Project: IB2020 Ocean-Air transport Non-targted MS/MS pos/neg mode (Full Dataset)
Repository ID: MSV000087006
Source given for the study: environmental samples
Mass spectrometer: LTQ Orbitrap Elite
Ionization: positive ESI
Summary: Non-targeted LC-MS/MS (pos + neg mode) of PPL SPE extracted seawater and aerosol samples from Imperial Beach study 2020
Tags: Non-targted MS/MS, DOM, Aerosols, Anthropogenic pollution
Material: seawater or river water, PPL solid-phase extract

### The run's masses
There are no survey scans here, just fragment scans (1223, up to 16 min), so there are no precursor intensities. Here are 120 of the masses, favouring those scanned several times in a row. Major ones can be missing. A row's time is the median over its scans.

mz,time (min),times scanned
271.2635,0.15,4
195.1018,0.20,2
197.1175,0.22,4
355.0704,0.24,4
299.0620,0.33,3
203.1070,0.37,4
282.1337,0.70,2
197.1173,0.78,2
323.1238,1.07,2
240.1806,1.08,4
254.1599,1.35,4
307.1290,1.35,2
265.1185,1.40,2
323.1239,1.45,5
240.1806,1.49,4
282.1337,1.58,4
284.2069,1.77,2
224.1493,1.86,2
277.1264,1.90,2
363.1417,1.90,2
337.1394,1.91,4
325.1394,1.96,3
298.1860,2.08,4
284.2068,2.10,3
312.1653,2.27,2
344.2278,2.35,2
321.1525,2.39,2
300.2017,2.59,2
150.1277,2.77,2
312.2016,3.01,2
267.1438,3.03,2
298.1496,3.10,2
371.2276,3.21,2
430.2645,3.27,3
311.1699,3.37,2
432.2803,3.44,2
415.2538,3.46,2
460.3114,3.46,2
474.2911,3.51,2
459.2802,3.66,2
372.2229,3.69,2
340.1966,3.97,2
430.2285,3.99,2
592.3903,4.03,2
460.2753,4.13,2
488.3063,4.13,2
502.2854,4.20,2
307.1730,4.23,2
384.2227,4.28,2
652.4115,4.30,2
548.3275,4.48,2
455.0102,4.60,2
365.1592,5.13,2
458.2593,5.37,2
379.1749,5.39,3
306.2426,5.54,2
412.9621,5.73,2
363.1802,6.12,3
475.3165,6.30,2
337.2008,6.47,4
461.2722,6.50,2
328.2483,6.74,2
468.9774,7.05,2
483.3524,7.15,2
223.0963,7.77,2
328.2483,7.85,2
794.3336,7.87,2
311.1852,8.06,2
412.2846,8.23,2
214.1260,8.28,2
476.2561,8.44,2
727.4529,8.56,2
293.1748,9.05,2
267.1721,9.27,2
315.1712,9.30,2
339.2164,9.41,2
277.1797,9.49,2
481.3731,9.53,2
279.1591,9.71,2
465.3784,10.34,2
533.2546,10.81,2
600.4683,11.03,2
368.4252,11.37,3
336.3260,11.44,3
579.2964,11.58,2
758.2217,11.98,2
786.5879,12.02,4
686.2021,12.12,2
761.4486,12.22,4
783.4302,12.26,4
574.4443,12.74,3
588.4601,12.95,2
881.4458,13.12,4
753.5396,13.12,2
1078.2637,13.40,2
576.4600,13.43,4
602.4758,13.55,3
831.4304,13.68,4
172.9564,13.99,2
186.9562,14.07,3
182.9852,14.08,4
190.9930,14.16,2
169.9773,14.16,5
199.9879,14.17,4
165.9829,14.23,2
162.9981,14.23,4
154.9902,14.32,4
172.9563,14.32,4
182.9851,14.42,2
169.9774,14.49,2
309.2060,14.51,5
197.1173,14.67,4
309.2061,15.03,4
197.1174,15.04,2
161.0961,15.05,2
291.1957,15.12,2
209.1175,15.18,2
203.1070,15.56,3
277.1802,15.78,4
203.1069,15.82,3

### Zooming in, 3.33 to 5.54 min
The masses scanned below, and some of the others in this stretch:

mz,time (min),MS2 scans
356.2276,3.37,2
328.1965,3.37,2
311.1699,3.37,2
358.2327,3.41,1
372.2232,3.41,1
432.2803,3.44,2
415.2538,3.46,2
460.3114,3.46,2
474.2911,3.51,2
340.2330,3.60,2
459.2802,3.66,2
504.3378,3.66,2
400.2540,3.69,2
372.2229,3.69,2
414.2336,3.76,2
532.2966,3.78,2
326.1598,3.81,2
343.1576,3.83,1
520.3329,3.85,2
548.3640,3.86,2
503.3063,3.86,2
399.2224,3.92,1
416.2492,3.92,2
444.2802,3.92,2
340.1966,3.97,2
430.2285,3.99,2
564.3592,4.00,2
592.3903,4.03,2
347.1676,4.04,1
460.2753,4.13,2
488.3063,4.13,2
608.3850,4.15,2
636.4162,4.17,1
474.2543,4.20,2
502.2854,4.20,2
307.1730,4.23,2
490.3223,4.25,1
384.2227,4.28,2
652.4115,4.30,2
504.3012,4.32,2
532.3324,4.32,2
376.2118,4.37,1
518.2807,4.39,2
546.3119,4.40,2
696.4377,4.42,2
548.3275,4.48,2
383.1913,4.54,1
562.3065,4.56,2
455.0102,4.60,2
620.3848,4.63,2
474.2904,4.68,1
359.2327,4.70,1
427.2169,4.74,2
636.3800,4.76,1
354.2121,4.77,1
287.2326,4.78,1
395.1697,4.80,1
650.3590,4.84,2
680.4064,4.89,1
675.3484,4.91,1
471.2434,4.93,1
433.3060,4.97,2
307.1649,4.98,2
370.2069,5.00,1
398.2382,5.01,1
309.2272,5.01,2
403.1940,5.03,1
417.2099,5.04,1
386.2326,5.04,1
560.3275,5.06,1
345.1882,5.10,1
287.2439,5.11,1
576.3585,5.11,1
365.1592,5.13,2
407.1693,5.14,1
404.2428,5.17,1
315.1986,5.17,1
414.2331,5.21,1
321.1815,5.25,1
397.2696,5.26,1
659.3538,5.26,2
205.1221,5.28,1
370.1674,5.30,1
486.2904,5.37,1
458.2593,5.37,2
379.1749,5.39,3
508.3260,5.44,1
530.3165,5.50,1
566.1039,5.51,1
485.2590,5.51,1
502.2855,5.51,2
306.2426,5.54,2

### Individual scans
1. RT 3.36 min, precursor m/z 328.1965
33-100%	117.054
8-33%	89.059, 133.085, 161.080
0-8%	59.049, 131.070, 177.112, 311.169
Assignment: Likely COC(=O)COCCOCCOCCOCCOCCO (C13H26O8, [M+NH4]+). Confidence 0.73. Class: Carboxylic acids and derivatives.
Ranked candidates for C13H26O8 [M+NH4]+:
  COC(=O)COCCOCCOCCOCCOCCO (73%)
  something else (27%)
Fragment ions:
  m/z 89.059 C4H9O2+ (*CCOCCO)
  m/z 117.054 C5H9O3+
  m/z 133.085 C6H13O3+ (*CCOCCOCCO)
  m/z 161.080 C7H13O4+
  m/z 177.112 C8H17O4+ (*CCOCCOCCOCCO)
  m/z 311.169 C13H27O8+ loss of NH3

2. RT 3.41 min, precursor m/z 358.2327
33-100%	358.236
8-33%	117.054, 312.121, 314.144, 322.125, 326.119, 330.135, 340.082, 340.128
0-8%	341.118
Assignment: Fragments with one fitting formula: 117.054 C5H9O3+.

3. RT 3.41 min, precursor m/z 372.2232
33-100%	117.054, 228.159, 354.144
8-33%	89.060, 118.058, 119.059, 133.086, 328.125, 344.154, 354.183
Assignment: Fragments with one fitting formula: 133.086 C6H13O3+, 117.054 C5H9O3+, 89.060 C4H9O2+. Possible markers: 133.086 (polyethylene glycol unit), 89.060 (polyethylene glycol unit).

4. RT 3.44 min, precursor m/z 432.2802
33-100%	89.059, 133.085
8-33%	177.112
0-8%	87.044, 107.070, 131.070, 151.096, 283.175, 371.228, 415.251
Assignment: Likely Nonaethylene glycol, OCCOCCOCCOCCOCCOCCOCCOCCOCCO (C18H38O10, [M+NH4]+). Confidence 0.87. Class: Organooxygen compounds.
Ranked candidates for C18H38O10 [M+NH4]+:
  Nonaethylene glycol, OCCOCCOCCOCCOCCOCCOCCOCCOCCO (87%)
  something else (13%)
Fragment ions:
  m/z 87.044 C4H7O2+
  m/z 89.059 C4H9O2+ (*CCOCCO)
  m/z 107.070 C4H11O3+ (*OCCOCCO)
  m/z 131.070 C6H11O3+
  m/z 133.085 C6H13O3+ (*CCOCCOCCO)
  m/z 177.112 C8H17O4+ (*CCOCCOCCOCCO)

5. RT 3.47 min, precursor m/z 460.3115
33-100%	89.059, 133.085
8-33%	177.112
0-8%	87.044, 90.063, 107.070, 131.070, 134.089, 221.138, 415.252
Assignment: Tentatively PEG-10EO, CCOCCOCCOCCOCCOCCOCCOCCOCCOCCO (C20H42O10, [M+NH4]+). Confidence 0.55. Class: Organooxygen compounds.
Ranked candidates for C20H42O10 [M+NH4]+:
  PEG-10EO, CCOCCOCCOCCOCCOCCOCCOCCOCCOCCO (55%)
  something else (45%)
Fragment ions:
  m/z 87.044 C4H7O2+
  m/z 89.059 C4H9O2+
  m/z 107.070 C4H11O3+
  m/z 133.085 C6H13O3+
  m/z 177.112 C8H17O4+
  m/z 415.252 C18H39O10+ loss of C2H7N

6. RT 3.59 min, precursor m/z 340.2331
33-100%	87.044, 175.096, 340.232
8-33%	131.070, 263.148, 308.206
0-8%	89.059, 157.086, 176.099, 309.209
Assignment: Best ion formula, uncertain: C15H34NO7+. This scan alone may not settle the call. Confidence 0.75.
Fragment ions:
  m/z 87.044 C4H7O2+
  m/z 89.059 C4H9O2+
  m/z 131.070 C6H11O3+
  m/z 157.086 C8H13O3+
  m/z 175.096 C8H15O4+
  m/z 263.148 C12H23O6+
  m/z 308.206 C14H30NO6+ loss of CH4O
  m/z 340.232 precursor

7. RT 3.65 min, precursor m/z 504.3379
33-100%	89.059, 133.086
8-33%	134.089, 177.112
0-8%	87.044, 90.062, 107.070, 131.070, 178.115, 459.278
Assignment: Tentatively CCOCCOCCOCCOCCOCCOCCOCCOCCOCCOCCO (C22H46O11, [M+NH4]+). Confidence 0.63. Class: Organooxygen compounds.
Ranked candidates for C22H46O11 [M+NH4]+:
  CCOCCOCCOCCOCCOCCOCCOCCOCCOCCOCCO (63%)
  OCCOCCOCCOCCOCCCCOCCOCCOCCOCCOCCO (3%)
  something else (34%)
Fragment ions:
  m/z 87.044 C4H7O2+
  m/z 89.059 C4H9O2+
  m/z 107.070 C4H11O3+
  m/z 133.086 C6H13O3+
  m/z 177.112 C8H17O4+

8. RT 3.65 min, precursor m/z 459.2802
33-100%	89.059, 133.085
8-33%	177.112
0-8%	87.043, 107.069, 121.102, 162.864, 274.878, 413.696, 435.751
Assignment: Likely decaethylene glycol, OCCOCCOCCOCCOCCOCCOCCOCCOCCOCCO (C20H42O11, [M+H]+). Confidence 0.76. Class: Organooxygen compounds. This scan alone may not settle the call.
Ranked candidates for C20H42O11 [M+H]+:
  decaethylene glycol, OCCOCCOCCOCCOCCOCCOCCOCCOCCOCCO (76%)
  something else (24%)
Fragment ions:
  m/z 87.043 C4H7O2+
  m/z 89.059 C4H9O2+ (*CCOCCO)
  m/z 107.069 C4H11O3+ (*OCCOCCO)
  m/z 133.085 C6H13O3+ (*CCOCCOCCO)
  m/z 177.112 C8H17O4+ (*CCOCCOCCOCCO)

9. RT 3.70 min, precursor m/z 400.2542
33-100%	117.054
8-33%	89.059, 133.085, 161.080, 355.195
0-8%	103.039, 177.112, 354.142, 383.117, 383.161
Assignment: Likely formula C17H34O9 ([M+NH4]+, ion C17H38NO9+). Confidence 0.86. Class: Carboxylic acids and derivatives.
Ranked candidates for C17H34O9 [M+NH4]+:
  CCOCCOCCOCCOCCOCCOCCOCC(=O)OC (50%)
  CCOC(=O)CCOCCOCCOCCOCCOCCOCCO (14%)
  something else (36%)
Fragment ions:
  m/z 89.059 C4H9O2+
  m/z 103.039 C4H7O3+
  m/z 117.054 C5H9O3+
  m/z 133.085 C6H13O3+
  m/z 161.080 C7H13O4+
  m/z 177.112 C8H17O4+
  m/z 355.195 C15H31O9+ loss of C2H7N

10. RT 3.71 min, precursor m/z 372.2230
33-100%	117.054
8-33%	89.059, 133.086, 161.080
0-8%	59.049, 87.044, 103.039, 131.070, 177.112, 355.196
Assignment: Likely COC(=O)COCCOCCOCCOCCOCCOCCO (C15H30O9, [M+NH4]+). Confidence 0.73. Class: Carboxylic acids and derivatives.
Ranked candidates for C15H30O9 [M+NH4]+:
  COC(=O)COCCOCCOCCOCCOCCOCCO (73%)
  O=C(O)CCOCCOCCOCCOCCOCCOCCO (5%)
  something else (22%)
Fragment ions:
  m/z 89.059 C4H9O2+ (*CCOCCO)
  m/z 117.054 C5H9O3+
  m/z 133.086 C6H13O3+ (*CCOCCOCCO)
  m/z 161.080 C7H13O4+
  m/z 177.112 C8H17O4+ (*CCOCCOCCOCCO)

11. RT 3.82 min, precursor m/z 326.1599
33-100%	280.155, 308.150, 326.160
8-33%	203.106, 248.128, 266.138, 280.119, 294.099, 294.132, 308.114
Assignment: Likely formula C16H23NO6 ([M+H]+, ion C16H24NO6+). Confidence 0.93. Class: Carboxylic acids and derivatives.
Fragment ions:
  m/z 203.106 C13H15O2+
  m/z 248.128 C14H18NO3+ loss of C2H6O3
  m/z 266.138 C14H20NO4+ loss of C2H4O2
  m/z 294.132 C15H20NO5+ loss of CH4O
  m/z 326.160 precursor

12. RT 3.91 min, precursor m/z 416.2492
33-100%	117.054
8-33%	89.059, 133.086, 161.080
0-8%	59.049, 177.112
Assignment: Tentatively COC(=O)COCCOCCOCCOCCOCCOCCOCCO or a related isomer (C17H34O10, [M+NH4]+). Confidence 0.52. Class: Carboxylic acids and derivatives.
Ranked candidates for C17H34O10 [M+NH4]+:
  COC(=O)COCCOCCOCCOCCOCCOCCOCCO (38%)
  something else (62%)
Fragment ions:
  m/z 89.059 C4H9O2+
  m/z 117.054 C5H9O3+
  m/z 133.086 C6H13O3+
  m/z 161.080 C7H13O4+
  m/z 177.112 C8H17O4+

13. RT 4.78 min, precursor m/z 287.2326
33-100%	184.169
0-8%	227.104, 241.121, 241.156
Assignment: Best ion formula, uncertain: C15H31N2O3+. Confidence 0.67. Class: Carboxylic acids and derivatives.
Ranked candidates for C15H30N2O3 [M+H]+:
  carboxymethyl-dimethyl-[3-(octanoylamino)propyl]azanium, CCCCCCCC(=O)NCCC[N+](C)(C)CC(=O)[O-] (49%)
  something else (51%)
Fragment ions:
  m/z 184.169 C11H22NO+

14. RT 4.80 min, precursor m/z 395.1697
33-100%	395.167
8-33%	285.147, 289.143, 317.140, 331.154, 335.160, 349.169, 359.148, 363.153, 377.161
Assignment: Likely formula C20H26O8 ([M+H]+, ion C20H27O8+).

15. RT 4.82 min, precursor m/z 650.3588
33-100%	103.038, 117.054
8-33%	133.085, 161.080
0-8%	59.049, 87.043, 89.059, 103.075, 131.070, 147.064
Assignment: Likely COC(=O)COCCOCCOCCOCCOCCOCCOCCOCCOCCOCCOCCOCC(=O)O (C27H52O16, [M+NH4]+). Confidence 0.71. Class: Carboxylic acids and derivatives.
Ranked candidates for C27H52O16 [M+NH4]+:
  COC(=O)COCCOCCOCCOCCOCCOCCOCCOCCOCCOCCOCCOCC(=O)O (71%)
  something else (29%)
Fragment ions:
  m/z 59.049 C3H7O+
  m/z 87.043 C4H7O2+
  m/z 89.059 C4H9O2+
  m/z 103.038 C4H7O3+
  m/z 117.054 C5H9O3+ (*CCOCC(=O)OC)
  m/z 133.085 C6H13O3+
  m/z 147.064 C6H11O4+
  m/z 161.080 C7H13O4+ (*CCOCCOCC(=O)OC)

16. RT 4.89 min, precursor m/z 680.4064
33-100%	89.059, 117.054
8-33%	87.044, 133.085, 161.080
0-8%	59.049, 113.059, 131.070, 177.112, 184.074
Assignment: Tentatively COC(=O)COCCOCCOCCOCCOCCOCCOCCOCCOCCOCCOCCOCCOCCO (C29H58O16, [M+NH4]+). Confidence 0.69. Class: Carboxylic acids and derivatives.
Ranked candidates for C29H58O16 [M+NH4]+:
  COC(=O)COCCOCCOCCOCCOCCOCCOCCOCCOCCOCCOCCOCCOCCO (69%)
  O=C(O)CCOCCOCCOCCOCCOCCOCCOCCOCCOCCOCCOCCOCCOCCO (3%)
  something else (28%)
Fragment ions:
  m/z 59.049 C3H7O+
  m/z 87.044 C4H7O2+
  m/z 89.059 C4H9O2+
  m/z 117.054 C5H9O3+
  m/z 133.085 C6H13O3+
  m/z 161.080 C7H13O4+
  m/z 177.112 C8H17O4+

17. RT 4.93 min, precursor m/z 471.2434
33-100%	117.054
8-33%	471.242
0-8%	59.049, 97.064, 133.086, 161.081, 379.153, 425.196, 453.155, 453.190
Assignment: Likely formula C20H38O12 ([M+H]+, ion C20H39O12+). Confidence 0.72. Class: Carboxylic acids and derivatives.
Ranked candidates for C20H38O12 [M+H]+:
  COC(=O)COCCOCCOCCOCCOCCOCCOCCOCC(=O)OC (39%)
  O=C(O)CCOCCOCCOCCOCCOCCOCCOCCOCCC(=O)O (25%)
  something else (36%)
Fragment ions:
  m/z 59.049 C3H7O+
  m/z 117.054 C5H9O3+
  m/z 161.081 C7H13O4+
  m/z 471.242 precursor

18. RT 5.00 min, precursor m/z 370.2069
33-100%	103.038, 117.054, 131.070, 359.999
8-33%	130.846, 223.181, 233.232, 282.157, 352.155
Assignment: Likely formula C15H28O9 ([M+NH4]+, ion C15H32NO9+). Confidence 0.92. Class: Carboxylic acids and derivatives. This scan alone may not settle the call.
Ranked candidates for C15H28O9 [M+NH4]+:
  COC(=O)CCOCCOCCOCCOCCOCCC(=O)O (15%)
  CCOC(=O)COCCOCCOCCOCCOCC(=O)OC (in silico) (13%)
  COC(=O)CCOCCOCCOCCOCCOCC(=O)OC (7%)
  something else (65%)
Fragment ions:
  m/z 103.038 C4H7O3+
  m/z 117.054 C5H9O3+
  m/z 131.070 C6H11O3+

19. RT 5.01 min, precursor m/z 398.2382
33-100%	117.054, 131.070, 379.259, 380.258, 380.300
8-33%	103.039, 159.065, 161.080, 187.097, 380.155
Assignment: Composition C17H36NO9+; not identified further. This scan alone may not settle the call.

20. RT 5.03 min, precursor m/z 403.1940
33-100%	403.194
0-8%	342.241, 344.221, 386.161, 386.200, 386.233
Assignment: Best ion formula, uncertain: C17H32NaO9+. This scan alone may not settle the call.

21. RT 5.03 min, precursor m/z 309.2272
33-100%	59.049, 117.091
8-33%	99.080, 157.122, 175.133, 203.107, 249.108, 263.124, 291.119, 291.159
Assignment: Tentatively PPG (5), CC(O)COC(C)COC(C)COC(C)COC(C)CO (C15H32O6, [M+H]+). Confidence 0.52. Class: Organooxygen compounds.
Ranked candidates for C15H32O6 [M+H]+:
  PPG (5), CC(O)COC(C)COC(C)COC(C)COC(C)CO (52%)
  CC(O)COC(C)COCC(C)OCC(C)OCC(C)O (8%)
  something else (40%)
Fragment ions:
  m/z 59.049 C3H7O+
  m/z 99.080 C6H11O+
  m/z 117.091 C6H13O2+
  m/z 157.122 C9H17O2+
  m/z 175.133 C9H19O3+

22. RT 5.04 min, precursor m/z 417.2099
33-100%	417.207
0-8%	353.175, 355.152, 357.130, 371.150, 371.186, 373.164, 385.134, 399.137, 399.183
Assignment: Composition C18H34NaO9+; not identified further. Another ion of the same compound would help confirm this.

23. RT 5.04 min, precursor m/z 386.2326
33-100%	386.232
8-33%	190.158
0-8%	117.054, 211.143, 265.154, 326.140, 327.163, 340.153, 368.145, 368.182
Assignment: Best ion formula, uncertain: C23H32NO4+.

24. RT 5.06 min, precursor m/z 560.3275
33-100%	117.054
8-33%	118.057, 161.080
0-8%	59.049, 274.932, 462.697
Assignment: Likely formula C24H46O13 ([M+NH4]+, ion C24H50NO13+). This scan alone may not settle the call. Confidence 0.92.
Ranked candidates for C24H46O13 [M+NH4]+:
  CCOC(=O)CCOCCOCCOCCOCCOCCOCCOCCOCCOCC(=O)OC (9%)
  COC(=O)CCCOCCOCCOCCOCCOCCOCCOCCOCCOCC(=O)OC (in silico) (4%)
  COC(=O)COCCOCCOCCOCCOCCOCCOCCOCCOCCOCC(C)=O (in silico) (3%)
  something else (84%)
Fragment ions:
  m/z 59.049 C3H7O+
  m/z 117.054 C5H9O3+
  m/z 161.080 C7H13O4+

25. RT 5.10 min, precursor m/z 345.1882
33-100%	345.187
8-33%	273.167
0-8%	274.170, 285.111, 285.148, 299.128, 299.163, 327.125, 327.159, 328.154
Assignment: Likely formula C15H30O7 ([M+Na]+, ion C15H30NaO7+). This scan alone may not settle the call. Confidence 0.75.
Ranked candidates for C15H30O7 [M+Na]+:
  CCCCOCCOCCOCCOCCOCCC(=O)O (38%)
  something else (62%)
Fragment ions:
  m/z 273.167 C12H26NaO5+ loss of C3H4O2
  m/z 345.187 precursor

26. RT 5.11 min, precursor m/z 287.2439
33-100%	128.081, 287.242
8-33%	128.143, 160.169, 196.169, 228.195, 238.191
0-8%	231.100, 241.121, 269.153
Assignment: Likely formula C14H30N4O2 ([M+H]+, ion C14H31N4O2+). Confidence 0.92.
Fragment ions:
  m/z 128.081 C5H10N3O+
  m/z 128.143 C8H18N+
  m/z 160.169 C9H22NO+
  m/z 196.169 C12H22NO+ loss of C2H9N3O
  m/z 228.195 C13H26NO2+ loss of CH5N3
  m/z 238.191 C13H24N3O+
  m/z 287.242 precursor

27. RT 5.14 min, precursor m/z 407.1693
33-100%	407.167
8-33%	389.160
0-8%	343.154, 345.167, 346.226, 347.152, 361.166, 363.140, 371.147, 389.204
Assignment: Likely formula C21H26O8 ([M+H]+, ion C21H27O8+).

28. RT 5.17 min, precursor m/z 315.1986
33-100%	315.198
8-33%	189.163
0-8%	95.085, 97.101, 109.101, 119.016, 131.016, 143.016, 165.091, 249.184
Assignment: The ion is best explained as C17H31O3S+.
Fragment ions:
  m/z 95.085 C7H11+
  m/z 97.101 C7H13+
  m/z 109.101 C8H13+
  m/z 119.016 C4H7O2S+
  m/z 131.016 C5H7O2S+
  m/z 143.016 C6H7O2S+
  m/z 165.091 C10H13O2+
  m/z 189.163 C14H21+
  m/z 249.184 C16H25O2+
  m/z 315.198 precursor

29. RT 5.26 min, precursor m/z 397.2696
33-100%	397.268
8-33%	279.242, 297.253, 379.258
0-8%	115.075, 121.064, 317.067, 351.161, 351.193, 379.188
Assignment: Best ion formula, uncertain: C21H37N2O5+. Confidence 0.57.
Fragment ions:
  m/z 115.075 C6H11O2+
  m/z 279.242 C17H31N2O+
  m/z 297.253 C17H33N2O2+
  m/z 379.258 C21H35N2O4+ loss of H2O
  m/z 397.268 precursor

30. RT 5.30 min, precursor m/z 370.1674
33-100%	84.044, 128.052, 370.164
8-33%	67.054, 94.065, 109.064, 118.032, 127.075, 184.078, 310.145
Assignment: Likely formula C18H27NO5S ([M+H]+, ion C18H28NO5S+). Confidence 0.84.
Fragment ions:
  m/z 67.054 C5H7+
  m/z 84.044 C4H6NO+
  m/z 94.065 C6H8N+
  m/z 109.064 C7H9O+
  m/z 118.032 C4H8NOS+
  m/z 127.075 C7H11O2+
  m/z 128.052 C6H10NS+
  m/z 184.078 C9H14NOS+
  m/z 370.164 precursor

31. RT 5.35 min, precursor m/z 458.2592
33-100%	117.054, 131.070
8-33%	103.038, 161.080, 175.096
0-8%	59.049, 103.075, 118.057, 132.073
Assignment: Likely formula C19H36O11 ([M+NH4]+, ion C19H40NO11+). Confidence 0.94. Class: Carboxylic acids and derivatives.
Ranked candidates:
  NOCCOCCOCCOCCOCCOCCOCCOCCOCCC(=O)O as [M+H]+ (11%)
  COC(=O)CCOCCOCCOCCOCCOCCOCCOCC(=O)OC as [M+NH4]+ (4%)
  something else (85%)
Fragment ions:
  m/z 103.038 C4H7O3+
  m/z 117.054 C5H9O3+
  m/z 131.070 C6H11O3+
  m/z 161.080 C7H13O4+
  m/z 175.096 C8H15O4+

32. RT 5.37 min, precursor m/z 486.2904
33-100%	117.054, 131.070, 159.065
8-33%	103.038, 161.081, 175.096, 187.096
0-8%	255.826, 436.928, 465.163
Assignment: Likely formula C21H40O11 ([M+NH4]+, ion C21H44NO11+). This scan alone may not settle the call. Confidence 0.93.
Fragment ions:
  m/z 103.038 C4H7O3+
  m/z 117.054 C5H9O3+
  m/z 131.070 C6H11O3+
  m/z 159.065 C7H11O4+
  m/z 161.081 C7H13O4+
  m/z 175.096 C8H15O4+
  m/z 187.096 C9H15O4+

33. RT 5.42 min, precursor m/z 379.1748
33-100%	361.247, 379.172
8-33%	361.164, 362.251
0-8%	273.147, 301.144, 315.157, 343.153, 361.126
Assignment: Likely formula C20H26O7 ([M+H]+, ion C20H27O7+).

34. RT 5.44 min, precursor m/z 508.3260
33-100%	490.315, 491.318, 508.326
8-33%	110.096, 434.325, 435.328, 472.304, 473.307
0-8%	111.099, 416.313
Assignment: Likely formula C28H45NO7 ([M+H]+, ion C28H46NO7+). Confidence 0.82.
Fragment ions:
  m/z 110.096 C7H12N+
  m/z 434.325 C26H44NO4+ loss of C2H2O3
  m/z 472.304 C28H42NO5+ loss of 2 H2O
  m/z 490.315 C28H44NO6+ loss of H2O
  m/z 508.326 precursor

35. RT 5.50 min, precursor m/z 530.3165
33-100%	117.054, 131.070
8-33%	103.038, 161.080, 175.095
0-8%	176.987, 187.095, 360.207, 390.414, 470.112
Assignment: Likely formula C23H44O12 ([M+NH4]+, ion C23H48NO12+). Confidence 0.85. Class: Carboxylic acids and derivatives.
Ranked candidates:
  COC(=O)COCCOCCOCCOCCOCCOCCOCCOCC(=O)OC(C)(C)C as [M+NH4]+ (16%)
  CCOC(=O)CCOCCOCCOCCOCCOCCOCCOCCOCCC(=O)OC as [M+NH4]+ (8%)
  NCCOCCOCCOCCOCCOCCOCCOCCOCCOCCOCCC(=O)O as [M+H]+ (6%)
  COC(=O)COCCOCCOCCOCCOCCOCCOCCOCCOCCOCCN as [M+H]+ (5%)
  C=COCCOCCOCCOCCOCCOCCOCCOCCOCCOCC(=O)OC as [M+NH4]+ (3%)
  something else (62%)
Fragment ions:
  m/z 103.038 C4H7O3+
  m/z 117.054 C5H9O3+
  m/z 131.070 C6H11O3+
  m/z 161.080 C7H13O4+
  m/z 175.095 C8H15O4+

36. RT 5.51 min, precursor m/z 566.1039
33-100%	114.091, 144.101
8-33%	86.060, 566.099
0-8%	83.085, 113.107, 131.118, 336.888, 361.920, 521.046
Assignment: Fragments with one fitting formula: 144.101 C7H14NO2+, 114.091 C6H12NO+, 86.060 C4H8NO+, 83.085 C6H11+.

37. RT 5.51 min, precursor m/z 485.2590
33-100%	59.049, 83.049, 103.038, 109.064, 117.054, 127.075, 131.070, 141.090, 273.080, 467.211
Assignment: Composition C21H41O12+; not identified further. Another ion of the same compound would help confirm this. Confidence 0.95.
Fragment ions:
  m/z 59.049 C3H7O+
  m/z 83.049 C5H7O+
  m/z 103.038 C4H7O3+
  m/z 109.064 C7H9O+
  m/z 117.054 C5H9O3+
  m/z 127.075 C7H11O2+
  m/z 131.070 C6H11O3+
  m/z 141.090 C8H13O2+
  m/z 273.080 C8H17O10+

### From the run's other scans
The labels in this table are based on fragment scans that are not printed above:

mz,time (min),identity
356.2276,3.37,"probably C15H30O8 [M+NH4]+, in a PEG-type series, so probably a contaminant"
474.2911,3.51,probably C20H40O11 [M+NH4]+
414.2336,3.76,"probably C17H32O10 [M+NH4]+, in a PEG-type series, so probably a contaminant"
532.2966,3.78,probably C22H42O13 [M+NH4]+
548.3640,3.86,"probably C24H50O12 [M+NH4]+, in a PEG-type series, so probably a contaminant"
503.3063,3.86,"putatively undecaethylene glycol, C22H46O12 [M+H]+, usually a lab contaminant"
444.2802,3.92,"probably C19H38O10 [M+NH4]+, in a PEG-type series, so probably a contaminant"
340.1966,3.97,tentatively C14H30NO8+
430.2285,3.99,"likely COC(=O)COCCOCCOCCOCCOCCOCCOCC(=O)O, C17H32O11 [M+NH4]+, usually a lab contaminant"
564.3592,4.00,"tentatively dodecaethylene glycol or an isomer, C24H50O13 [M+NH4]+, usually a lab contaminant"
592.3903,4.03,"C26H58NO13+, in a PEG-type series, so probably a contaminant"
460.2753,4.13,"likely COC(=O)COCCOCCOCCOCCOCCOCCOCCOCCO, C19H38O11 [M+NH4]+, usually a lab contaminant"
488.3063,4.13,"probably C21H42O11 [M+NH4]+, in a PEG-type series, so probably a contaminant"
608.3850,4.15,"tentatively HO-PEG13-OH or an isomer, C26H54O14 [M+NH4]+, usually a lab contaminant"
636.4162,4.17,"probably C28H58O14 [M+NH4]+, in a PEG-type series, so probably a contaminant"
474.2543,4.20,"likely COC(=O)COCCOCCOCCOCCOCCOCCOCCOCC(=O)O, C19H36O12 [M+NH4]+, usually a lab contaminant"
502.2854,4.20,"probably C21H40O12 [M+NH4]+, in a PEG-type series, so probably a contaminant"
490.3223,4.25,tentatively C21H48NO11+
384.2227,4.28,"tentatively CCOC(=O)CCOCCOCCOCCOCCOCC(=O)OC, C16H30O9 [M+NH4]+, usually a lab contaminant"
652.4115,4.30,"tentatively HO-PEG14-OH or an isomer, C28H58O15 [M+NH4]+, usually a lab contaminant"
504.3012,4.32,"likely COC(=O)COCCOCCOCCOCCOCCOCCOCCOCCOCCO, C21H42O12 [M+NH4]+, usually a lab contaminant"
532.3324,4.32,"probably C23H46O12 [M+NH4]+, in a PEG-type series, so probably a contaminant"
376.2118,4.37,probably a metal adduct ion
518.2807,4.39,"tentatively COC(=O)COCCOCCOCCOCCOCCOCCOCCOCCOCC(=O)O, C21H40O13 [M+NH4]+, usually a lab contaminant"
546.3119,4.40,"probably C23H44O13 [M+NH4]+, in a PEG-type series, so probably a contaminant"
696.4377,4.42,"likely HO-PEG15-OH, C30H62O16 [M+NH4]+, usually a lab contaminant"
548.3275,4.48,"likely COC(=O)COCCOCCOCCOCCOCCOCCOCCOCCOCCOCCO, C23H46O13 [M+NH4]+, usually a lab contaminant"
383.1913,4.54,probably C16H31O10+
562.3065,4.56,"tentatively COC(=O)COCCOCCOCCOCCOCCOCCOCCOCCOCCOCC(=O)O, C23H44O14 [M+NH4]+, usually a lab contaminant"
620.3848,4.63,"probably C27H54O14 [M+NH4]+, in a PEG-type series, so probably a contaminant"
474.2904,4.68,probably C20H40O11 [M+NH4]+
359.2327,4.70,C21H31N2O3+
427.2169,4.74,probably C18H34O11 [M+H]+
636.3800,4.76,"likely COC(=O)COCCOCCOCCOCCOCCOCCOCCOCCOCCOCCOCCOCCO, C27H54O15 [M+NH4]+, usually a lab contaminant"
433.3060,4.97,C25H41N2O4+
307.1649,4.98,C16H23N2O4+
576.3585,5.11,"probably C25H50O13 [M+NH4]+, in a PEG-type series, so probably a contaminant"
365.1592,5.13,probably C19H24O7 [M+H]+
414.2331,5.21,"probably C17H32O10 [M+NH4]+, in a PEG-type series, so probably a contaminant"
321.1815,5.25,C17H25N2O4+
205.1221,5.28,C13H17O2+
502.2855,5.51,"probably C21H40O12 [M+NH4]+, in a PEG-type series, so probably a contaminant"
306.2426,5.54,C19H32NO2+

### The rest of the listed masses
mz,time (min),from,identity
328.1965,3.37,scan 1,"likely COC(=O)COCCOCCOCCOCCOCCO, C13H26O8 [M+NH4]+, usually a lab contaminant"
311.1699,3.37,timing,"probably [M+H]+ of the molecule that gives 328.1965 (likely COC(=O)COCCOCCOCCOCCOCCO), usually a lab contaminant"
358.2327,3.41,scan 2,no label
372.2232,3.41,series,"likely an ethoxylated polymer, in a series 44.026 Da apart in neutral mass"
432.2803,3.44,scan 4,"likely Nonaethylene glycol, C18H38O10 [M+NH4]+, usually a lab contaminant"
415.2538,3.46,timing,"probably [M+H]+ of the molecule that gives 432.2803 (likely Nonaethylene glycol), usually a lab contaminant"
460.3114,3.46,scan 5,"tentatively PEG-10EO, C20H42O10 [M+NH4]+, usually a lab contaminant"
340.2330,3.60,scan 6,tentatively C15H34NO7+
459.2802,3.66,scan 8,"likely decaethylene glycol, C20H42O11 [M+H]+, usually a lab contaminant"
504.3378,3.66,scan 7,"tentatively CCOCCOCCOCCOCCOCCOCCOCCOCCOCCOCCO, C22H46O11 [M+NH4]+, usually a lab contaminant"
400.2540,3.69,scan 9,"probably C17H34O9 [M+NH4]+, in a PEG-type series, so probably a contaminant"
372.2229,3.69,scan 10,"likely COC(=O)COCCOCCOCCOCCOCCOCCO, C15H30O9 [M+NH4]+, usually a lab contaminant"
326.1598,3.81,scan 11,probably C16H23NO6 [M+H]+
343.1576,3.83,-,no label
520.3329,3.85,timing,"probably [M+NH4]+ of the molecule that gives 503.3063 (putatively undecaethylene glycol), usually a lab contaminant"
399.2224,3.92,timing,"probably [M+H]+ of the molecule that gives 416.2492 (tentatively COC(=O)COCCOCCOCCOCCOCCOCCOCCO or an isomer), usually a lab contaminant"
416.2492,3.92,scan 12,"tentatively COC(=O)COCCOCCOCCOCCOCCOCCOCCO or an isomer, C17H34O10 [M+NH4]+, usually a lab contaminant"
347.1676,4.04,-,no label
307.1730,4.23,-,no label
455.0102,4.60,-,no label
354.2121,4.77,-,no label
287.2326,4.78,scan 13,tentatively C15H31N2O3+
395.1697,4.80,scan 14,probably C20H26O8 [M+H]+
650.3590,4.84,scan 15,"likely COC(=O)COCCOCCOCCOCCOCCOCCOCCOCCOCCOCCOCCOCC(=O)O, C27H52O16 [M+NH4]+, usually a lab contaminant"
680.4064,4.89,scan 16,"tentatively COC(=O)COCCOCCOCCOCCOCCOCCOCCOCCOCCOCCOCCOCCOCCO, C29H58O16 [M+NH4]+, usually a lab contaminant"
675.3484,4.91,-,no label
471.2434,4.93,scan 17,probably C20H38O12 [M+H]+
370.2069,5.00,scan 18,"probably C15H28O9 [M+NH4]+, in a PEG-type series, so probably a contaminant"
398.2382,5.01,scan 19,probably C17H36NO9+
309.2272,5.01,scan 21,"tentatively PPG (5), C15H32O6 [M+H]+, usually a lab contaminant"
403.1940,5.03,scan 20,tentatively C17H32NaO9+
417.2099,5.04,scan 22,probably C18H34NaO9+
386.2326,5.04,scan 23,tentatively C23H32NO4+
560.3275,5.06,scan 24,probably C24H46O13 [M+NH4]+
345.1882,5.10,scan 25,probably C15H30O7 [M+Na]+
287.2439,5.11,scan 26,probably C14H30N4O2 [M+H]+
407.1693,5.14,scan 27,probably C21H26O8 [M+H]+
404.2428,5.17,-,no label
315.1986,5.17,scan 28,C17H31O3S+
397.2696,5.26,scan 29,tentatively C21H37N2O5+
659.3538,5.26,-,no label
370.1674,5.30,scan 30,probably C18H27NO5S [M+H]+
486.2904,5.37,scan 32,probably C21H40O11 [M+NH4]+
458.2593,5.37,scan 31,"probably C19H36O11 [M+NH4]+, in a PEG-type series, so probably a contaminant"
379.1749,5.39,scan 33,probably C20H26O7 [M+H]+
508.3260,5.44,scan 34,probably C28H45NO7 [M+H]+
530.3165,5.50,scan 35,probably C23H44O12 [M+NH4]+
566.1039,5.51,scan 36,no label
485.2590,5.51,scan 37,probably C21H41O12+

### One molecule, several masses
- At 3.37 min, 2 masses probably come from one molecule, likely COC(=O)COCCOCCOCCOCCOCCO (C13H26O8), usually a lab contaminant: 328.1965 [M+NH4]+ and 311.1699 [M+H]+.
- At 3.44 min, 2 masses probably come from one molecule, likely Nonaethylene glycol (C18H38O10), usually a lab contaminant: 432.2803 [M+NH4]+ and 415.2538 [M+H]+.
- At 3.86 min, 2 masses probably come from one molecule, putatively undecaethylene glycol (C22H46O12), usually a lab contaminant: 503.3063 [M+H]+ and 520.3329 [M+NH4]+.
- At 3.92 min, 2 masses probably come from one molecule, tentatively COC(=O)COCCOCCOCCOCCOCCOCCOCCO or an isomer (C17H34O10), usually a lab contaminant: 416.2492 [M+NH4]+ and 399.2224 [M+H]+.